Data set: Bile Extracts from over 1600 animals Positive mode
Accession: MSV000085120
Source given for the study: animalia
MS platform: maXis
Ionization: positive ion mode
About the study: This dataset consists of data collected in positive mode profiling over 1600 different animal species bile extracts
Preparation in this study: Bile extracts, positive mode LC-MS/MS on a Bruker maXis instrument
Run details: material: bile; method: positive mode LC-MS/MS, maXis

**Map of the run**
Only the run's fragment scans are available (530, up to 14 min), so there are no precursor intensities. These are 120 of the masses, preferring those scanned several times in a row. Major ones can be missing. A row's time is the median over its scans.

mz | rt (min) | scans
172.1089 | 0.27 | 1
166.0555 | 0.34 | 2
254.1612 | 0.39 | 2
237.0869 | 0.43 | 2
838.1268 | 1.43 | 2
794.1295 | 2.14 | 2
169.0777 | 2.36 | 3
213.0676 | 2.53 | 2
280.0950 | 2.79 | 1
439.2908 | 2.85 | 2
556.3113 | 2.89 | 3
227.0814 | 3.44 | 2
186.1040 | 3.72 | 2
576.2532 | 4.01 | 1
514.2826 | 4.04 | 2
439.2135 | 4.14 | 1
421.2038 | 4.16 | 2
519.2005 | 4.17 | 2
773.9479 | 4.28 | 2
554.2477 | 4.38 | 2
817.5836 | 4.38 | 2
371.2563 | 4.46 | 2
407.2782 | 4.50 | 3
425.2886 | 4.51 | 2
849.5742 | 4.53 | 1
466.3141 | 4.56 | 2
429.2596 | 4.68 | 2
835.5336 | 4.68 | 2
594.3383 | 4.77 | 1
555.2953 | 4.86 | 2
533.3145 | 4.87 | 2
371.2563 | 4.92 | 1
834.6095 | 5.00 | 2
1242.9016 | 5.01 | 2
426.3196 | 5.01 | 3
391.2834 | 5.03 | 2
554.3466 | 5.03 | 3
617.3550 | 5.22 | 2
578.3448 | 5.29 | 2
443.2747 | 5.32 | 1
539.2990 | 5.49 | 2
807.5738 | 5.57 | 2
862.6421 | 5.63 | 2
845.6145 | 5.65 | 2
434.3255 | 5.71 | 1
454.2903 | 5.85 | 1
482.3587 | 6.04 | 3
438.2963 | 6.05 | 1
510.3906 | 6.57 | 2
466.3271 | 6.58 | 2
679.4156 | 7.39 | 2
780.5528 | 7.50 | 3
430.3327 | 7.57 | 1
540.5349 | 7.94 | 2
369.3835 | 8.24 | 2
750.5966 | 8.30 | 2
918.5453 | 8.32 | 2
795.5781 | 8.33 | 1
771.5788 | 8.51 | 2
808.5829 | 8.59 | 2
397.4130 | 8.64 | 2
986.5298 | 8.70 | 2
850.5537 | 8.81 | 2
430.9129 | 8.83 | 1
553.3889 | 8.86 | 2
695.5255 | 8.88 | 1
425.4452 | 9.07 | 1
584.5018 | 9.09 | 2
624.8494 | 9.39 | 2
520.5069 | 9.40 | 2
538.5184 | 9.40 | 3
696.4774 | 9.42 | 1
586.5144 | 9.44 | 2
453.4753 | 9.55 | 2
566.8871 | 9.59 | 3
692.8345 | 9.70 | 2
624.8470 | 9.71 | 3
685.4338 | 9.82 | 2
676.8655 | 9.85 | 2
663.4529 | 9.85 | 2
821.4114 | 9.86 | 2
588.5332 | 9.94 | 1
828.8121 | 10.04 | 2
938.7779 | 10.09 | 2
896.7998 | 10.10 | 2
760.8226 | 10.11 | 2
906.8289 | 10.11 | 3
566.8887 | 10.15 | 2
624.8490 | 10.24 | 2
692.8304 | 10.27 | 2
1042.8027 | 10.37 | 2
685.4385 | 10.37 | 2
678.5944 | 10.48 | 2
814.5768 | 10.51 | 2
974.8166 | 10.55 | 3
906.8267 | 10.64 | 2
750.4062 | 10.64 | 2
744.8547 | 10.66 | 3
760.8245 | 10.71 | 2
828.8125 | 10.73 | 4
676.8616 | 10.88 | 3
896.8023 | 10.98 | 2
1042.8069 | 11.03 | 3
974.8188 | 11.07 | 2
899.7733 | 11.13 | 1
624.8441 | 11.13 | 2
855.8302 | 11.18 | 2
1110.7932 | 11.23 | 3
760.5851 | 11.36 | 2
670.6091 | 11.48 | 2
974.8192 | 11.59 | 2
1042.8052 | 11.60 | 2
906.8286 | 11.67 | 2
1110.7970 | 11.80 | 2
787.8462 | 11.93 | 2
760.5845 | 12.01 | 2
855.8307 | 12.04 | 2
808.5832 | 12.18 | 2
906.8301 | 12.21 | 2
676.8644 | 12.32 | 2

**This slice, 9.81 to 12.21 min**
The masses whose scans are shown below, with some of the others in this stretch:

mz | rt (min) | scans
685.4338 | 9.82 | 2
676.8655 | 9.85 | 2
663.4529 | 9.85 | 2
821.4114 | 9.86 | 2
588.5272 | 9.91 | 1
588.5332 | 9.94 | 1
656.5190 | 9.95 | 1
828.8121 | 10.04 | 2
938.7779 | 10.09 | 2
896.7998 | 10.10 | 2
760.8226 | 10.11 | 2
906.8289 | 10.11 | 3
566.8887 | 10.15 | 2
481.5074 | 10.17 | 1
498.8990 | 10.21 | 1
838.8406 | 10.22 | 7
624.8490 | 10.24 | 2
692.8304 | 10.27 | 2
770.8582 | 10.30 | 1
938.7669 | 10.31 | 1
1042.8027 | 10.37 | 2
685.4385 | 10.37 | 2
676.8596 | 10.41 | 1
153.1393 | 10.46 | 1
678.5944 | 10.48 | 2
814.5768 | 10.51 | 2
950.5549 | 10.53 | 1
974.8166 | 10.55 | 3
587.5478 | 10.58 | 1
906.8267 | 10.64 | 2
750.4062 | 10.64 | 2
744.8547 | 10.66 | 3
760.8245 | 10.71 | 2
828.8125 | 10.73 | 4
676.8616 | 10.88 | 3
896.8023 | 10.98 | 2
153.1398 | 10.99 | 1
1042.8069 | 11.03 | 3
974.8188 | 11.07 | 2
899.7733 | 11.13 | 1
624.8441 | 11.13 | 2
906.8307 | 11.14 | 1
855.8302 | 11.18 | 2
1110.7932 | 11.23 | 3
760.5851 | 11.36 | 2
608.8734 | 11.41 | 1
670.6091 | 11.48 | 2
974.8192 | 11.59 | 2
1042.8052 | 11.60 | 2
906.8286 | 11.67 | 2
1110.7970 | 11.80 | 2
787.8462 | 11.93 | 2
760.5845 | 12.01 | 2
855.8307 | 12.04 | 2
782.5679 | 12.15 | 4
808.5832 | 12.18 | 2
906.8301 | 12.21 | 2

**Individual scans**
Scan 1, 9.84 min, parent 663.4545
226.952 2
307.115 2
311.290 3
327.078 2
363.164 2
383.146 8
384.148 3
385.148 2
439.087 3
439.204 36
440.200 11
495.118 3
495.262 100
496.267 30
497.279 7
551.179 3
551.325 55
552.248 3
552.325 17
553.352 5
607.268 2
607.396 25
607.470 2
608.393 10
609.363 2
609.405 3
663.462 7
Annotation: [M+H]+ of C42H63O4P, probably Tris(2,4-di-tert-butylphenyl)phosphate, CC(C)(C)c1ccc(OP(=O)(Oc2ccc(C(C)(C)C)cc2C(C)(C)C)Oc2ccc(C(C)(C)C)cc2C(C)(C)C)c(C(C)(C)C)c1. Class: Organic phosphoric acids and derivatives.
Assigned peaks:
663.462 = C42H64O4P+ (precursor)
607.396 = C38H56O4P+ loss of C4H8
551.325 = C34H48O4P+
497.279 = C30H42O4P+
495.262 = C30H40O4P+
439.204 = C26H32O4P+
Ranked candidates for C42H63O4P [M+H]+:
Tris(2,4-di-tert-butylphenyl)phosphate, CC(C)(C)c1ccc(OP(=O)(Oc2ccc(C(C)(C)C)cc2C(C)(C)C)Oc2ccc(C(C)(C)C)cc2C(C)(C)C)c(C(C)(C)C)c1 0.83
something else 0.17

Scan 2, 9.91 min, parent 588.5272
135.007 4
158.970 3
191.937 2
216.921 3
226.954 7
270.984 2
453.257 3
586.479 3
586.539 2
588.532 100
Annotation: Ion formula C36H71NNaO3+; adduct and structure open. This ion alone may not settle the call.

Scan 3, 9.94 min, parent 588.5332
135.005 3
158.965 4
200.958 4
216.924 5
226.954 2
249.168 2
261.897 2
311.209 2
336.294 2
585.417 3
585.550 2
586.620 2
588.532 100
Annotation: Best ion formula, uncertain: C38H70NO3+. A better scan would help confirm this.

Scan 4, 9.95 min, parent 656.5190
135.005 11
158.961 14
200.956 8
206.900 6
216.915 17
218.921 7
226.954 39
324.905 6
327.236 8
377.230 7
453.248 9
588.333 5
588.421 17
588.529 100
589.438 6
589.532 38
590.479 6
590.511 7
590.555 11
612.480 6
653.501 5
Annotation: Reads as inorganic or metal-containing ion. A better scan would help confirm this.

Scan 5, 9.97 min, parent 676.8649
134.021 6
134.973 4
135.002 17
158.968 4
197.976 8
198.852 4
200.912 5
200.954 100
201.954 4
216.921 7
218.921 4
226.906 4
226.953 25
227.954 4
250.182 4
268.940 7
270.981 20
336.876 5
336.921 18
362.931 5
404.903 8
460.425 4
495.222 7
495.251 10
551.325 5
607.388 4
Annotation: Reads as inorganic or metal-containing ion.

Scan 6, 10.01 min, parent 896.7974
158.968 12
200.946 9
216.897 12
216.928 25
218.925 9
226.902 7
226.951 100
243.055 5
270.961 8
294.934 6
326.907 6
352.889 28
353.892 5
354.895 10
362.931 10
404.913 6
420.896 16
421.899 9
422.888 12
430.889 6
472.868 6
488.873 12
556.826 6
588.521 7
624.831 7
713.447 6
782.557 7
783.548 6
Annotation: Reads as salt cluster ion (C12H12O24ClNa14+). A better scan would help confirm this.

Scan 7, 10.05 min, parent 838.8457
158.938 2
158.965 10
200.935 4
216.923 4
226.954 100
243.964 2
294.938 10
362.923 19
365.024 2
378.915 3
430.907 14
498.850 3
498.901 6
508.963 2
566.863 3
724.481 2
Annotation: Reads as salt cluster ion (C12H8O20F6Na11+).

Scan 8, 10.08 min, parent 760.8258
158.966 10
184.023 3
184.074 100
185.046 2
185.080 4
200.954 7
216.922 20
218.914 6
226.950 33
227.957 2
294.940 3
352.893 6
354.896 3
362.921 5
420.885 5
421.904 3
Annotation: Reads as salt cluster ion (C10H10O20ClNa12+). A better scan would help confirm this.

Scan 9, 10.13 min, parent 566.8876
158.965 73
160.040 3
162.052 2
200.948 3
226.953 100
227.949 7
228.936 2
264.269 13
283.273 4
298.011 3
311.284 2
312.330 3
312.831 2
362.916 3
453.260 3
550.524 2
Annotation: Reads as salt cluster ion.

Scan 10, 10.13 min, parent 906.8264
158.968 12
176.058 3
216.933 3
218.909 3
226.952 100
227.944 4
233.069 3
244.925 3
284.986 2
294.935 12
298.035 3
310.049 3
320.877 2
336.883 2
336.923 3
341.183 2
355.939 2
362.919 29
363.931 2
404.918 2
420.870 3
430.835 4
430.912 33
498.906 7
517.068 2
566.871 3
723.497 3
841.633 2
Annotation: Reads as salt cluster ion. A better scan would help confirm this.

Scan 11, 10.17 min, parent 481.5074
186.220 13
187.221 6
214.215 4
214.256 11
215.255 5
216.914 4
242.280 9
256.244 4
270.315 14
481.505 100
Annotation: Best ion formula, uncertain: C31H65N2O+. A better scan would help confirm this.

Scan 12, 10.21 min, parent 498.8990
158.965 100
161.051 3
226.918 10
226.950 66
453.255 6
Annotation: Reads as salt cluster ion. A better scan would help confirm this.

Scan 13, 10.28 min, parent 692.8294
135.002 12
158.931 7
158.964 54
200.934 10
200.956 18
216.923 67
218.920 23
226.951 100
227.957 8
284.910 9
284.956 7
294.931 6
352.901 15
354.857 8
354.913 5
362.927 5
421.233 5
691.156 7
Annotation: Reads as inorganic or metal-containing ion.

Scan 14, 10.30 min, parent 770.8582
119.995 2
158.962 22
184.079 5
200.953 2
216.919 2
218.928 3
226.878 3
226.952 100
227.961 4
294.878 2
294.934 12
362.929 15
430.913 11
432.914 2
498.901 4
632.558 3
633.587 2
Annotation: Reads as salt cluster ion (C11H7O18F6Na10+).

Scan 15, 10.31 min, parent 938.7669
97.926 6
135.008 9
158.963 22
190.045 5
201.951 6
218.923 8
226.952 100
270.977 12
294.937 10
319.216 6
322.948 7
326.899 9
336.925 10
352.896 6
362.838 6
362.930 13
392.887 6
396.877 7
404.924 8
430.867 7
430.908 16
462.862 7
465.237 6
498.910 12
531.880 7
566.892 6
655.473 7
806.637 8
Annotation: Reads as salt cluster ion (C10H17O27P2Na10K2+). A better scan would help confirm this.

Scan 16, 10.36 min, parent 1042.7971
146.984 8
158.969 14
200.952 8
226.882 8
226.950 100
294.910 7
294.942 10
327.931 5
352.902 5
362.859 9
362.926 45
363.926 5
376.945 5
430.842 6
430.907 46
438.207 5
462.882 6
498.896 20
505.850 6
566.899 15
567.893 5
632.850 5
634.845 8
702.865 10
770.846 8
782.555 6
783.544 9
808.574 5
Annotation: Reads as salt cluster ion.

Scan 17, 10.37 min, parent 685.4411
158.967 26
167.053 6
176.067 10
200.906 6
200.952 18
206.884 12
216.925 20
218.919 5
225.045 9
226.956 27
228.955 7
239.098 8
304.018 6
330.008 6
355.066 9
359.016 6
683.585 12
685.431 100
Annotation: Reads as siloxane background ion. A better scan would help confirm this.

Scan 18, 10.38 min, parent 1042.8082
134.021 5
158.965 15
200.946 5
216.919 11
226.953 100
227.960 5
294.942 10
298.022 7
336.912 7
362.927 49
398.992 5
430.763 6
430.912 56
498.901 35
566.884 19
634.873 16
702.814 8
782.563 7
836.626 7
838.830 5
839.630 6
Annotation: Reads as salt cluster ion (C15H13O28F3Na15+).

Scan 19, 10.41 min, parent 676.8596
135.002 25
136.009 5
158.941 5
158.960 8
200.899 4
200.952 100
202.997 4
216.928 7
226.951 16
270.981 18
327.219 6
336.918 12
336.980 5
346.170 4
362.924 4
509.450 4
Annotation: Reads as inorganic or metal-containing ion.

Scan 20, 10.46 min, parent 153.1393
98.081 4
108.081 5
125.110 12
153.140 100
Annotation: Best ion formula, uncertain: C9H17N2+.

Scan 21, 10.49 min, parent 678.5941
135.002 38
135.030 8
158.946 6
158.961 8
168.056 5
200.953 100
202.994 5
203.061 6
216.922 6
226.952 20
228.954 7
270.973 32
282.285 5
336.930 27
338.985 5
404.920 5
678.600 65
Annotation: Reads as inorganic or metal-containing ion.

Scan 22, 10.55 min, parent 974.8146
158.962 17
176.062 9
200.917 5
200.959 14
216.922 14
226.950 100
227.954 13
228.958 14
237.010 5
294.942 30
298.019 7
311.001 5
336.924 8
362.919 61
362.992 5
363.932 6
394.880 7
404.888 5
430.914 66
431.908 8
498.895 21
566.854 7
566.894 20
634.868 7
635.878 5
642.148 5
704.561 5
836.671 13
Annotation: Best ion formula, uncertain: C63H108NO6+. Some main peaks are unassigned, so the spectrum may be mixed.

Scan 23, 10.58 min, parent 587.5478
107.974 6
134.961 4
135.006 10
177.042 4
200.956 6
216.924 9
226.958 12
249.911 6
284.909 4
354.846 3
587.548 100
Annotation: Reads as inorganic or metal-containing ion.

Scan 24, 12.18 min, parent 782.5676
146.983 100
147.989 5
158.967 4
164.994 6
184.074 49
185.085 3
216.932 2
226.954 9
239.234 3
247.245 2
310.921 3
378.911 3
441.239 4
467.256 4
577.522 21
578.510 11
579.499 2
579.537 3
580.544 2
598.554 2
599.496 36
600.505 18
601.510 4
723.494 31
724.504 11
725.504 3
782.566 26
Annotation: [M+Na]+ of PC 34:1, C42H82NO8P.
Assigned peaks:
782.566 = C42H82NNaO8P+ (precursor)
723.494 = C39H73NaO8P+ loss of C3H9N

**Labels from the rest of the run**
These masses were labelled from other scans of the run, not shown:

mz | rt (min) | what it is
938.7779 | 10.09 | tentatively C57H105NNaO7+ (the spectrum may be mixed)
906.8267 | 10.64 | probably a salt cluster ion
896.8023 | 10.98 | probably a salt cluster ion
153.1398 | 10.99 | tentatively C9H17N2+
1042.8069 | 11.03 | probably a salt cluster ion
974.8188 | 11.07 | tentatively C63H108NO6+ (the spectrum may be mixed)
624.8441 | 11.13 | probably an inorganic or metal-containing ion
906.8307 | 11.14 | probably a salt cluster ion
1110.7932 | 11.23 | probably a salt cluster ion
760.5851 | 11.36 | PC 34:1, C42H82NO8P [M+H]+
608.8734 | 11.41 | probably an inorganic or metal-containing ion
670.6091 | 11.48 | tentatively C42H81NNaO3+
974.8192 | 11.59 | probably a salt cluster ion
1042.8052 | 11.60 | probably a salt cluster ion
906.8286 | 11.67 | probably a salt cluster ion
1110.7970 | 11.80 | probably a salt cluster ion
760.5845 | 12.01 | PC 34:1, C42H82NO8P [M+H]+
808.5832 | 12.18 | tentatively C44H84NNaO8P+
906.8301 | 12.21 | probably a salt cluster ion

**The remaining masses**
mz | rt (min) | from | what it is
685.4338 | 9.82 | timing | probably [M+Na]+ of the molecule that gives 663.4529 (likely Tris(2,4-di-tert-butylphenyl)phosphate), usually a lab contaminant
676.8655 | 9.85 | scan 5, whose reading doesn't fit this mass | unlabelled
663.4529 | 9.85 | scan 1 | likely Tris(2,4-di-tert-butylphenyl)phosphate, C42H63O4P [M+H]+, usually a lab contaminant
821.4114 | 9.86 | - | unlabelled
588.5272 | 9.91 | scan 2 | probably C36H71NNaO3+
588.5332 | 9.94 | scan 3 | tentatively C38H70NO3+
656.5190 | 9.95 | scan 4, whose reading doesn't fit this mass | unlabelled
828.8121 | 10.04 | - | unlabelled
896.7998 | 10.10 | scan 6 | probably a salt cluster ion
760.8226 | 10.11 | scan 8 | probably a salt cluster ion
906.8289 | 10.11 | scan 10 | probably a salt cluster ion
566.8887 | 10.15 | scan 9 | probably a salt cluster ion
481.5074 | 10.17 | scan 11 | tentatively C31H65N2O+
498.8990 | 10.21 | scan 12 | probably a salt cluster ion
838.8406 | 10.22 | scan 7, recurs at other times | probably a salt cluster ion (perhaps background, or a peak's tail)
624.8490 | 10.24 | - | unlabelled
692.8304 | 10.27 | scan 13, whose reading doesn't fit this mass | unlabelled
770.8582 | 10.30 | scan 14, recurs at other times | probably a salt cluster ion (perhaps background, or a peak's tail)
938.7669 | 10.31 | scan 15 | probably a salt cluster ion
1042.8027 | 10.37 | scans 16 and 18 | probably a salt cluster ion
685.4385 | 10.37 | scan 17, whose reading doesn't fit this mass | unlabelled
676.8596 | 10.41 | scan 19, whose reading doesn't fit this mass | unlabelled
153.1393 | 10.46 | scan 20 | tentatively C9H17N2+
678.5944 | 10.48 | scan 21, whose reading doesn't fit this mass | unlabelled
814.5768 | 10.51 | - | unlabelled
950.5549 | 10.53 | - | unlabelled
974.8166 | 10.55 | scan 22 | tentatively C63H108NO6+ (the spectrum may be mixed)
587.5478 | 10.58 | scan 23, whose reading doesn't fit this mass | unlabelled
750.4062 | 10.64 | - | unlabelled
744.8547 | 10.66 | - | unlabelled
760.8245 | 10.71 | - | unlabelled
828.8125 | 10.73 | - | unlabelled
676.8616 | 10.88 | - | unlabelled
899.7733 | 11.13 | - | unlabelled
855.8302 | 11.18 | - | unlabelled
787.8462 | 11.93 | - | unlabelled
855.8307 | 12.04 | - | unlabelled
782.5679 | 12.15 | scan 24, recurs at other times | PC 34:1, C42H82NO8P [M+Na]+ (perhaps background, or a peak's tail)

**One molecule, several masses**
- At 9.85 min, 2 masses probably come from one molecule, likely Tris(2,4-di-tert-butylphenyl)phosphate (C42H63O4P), usually a lab contaminant: 663.4529 [M+H]+ and 685.4338 [M+Na]+.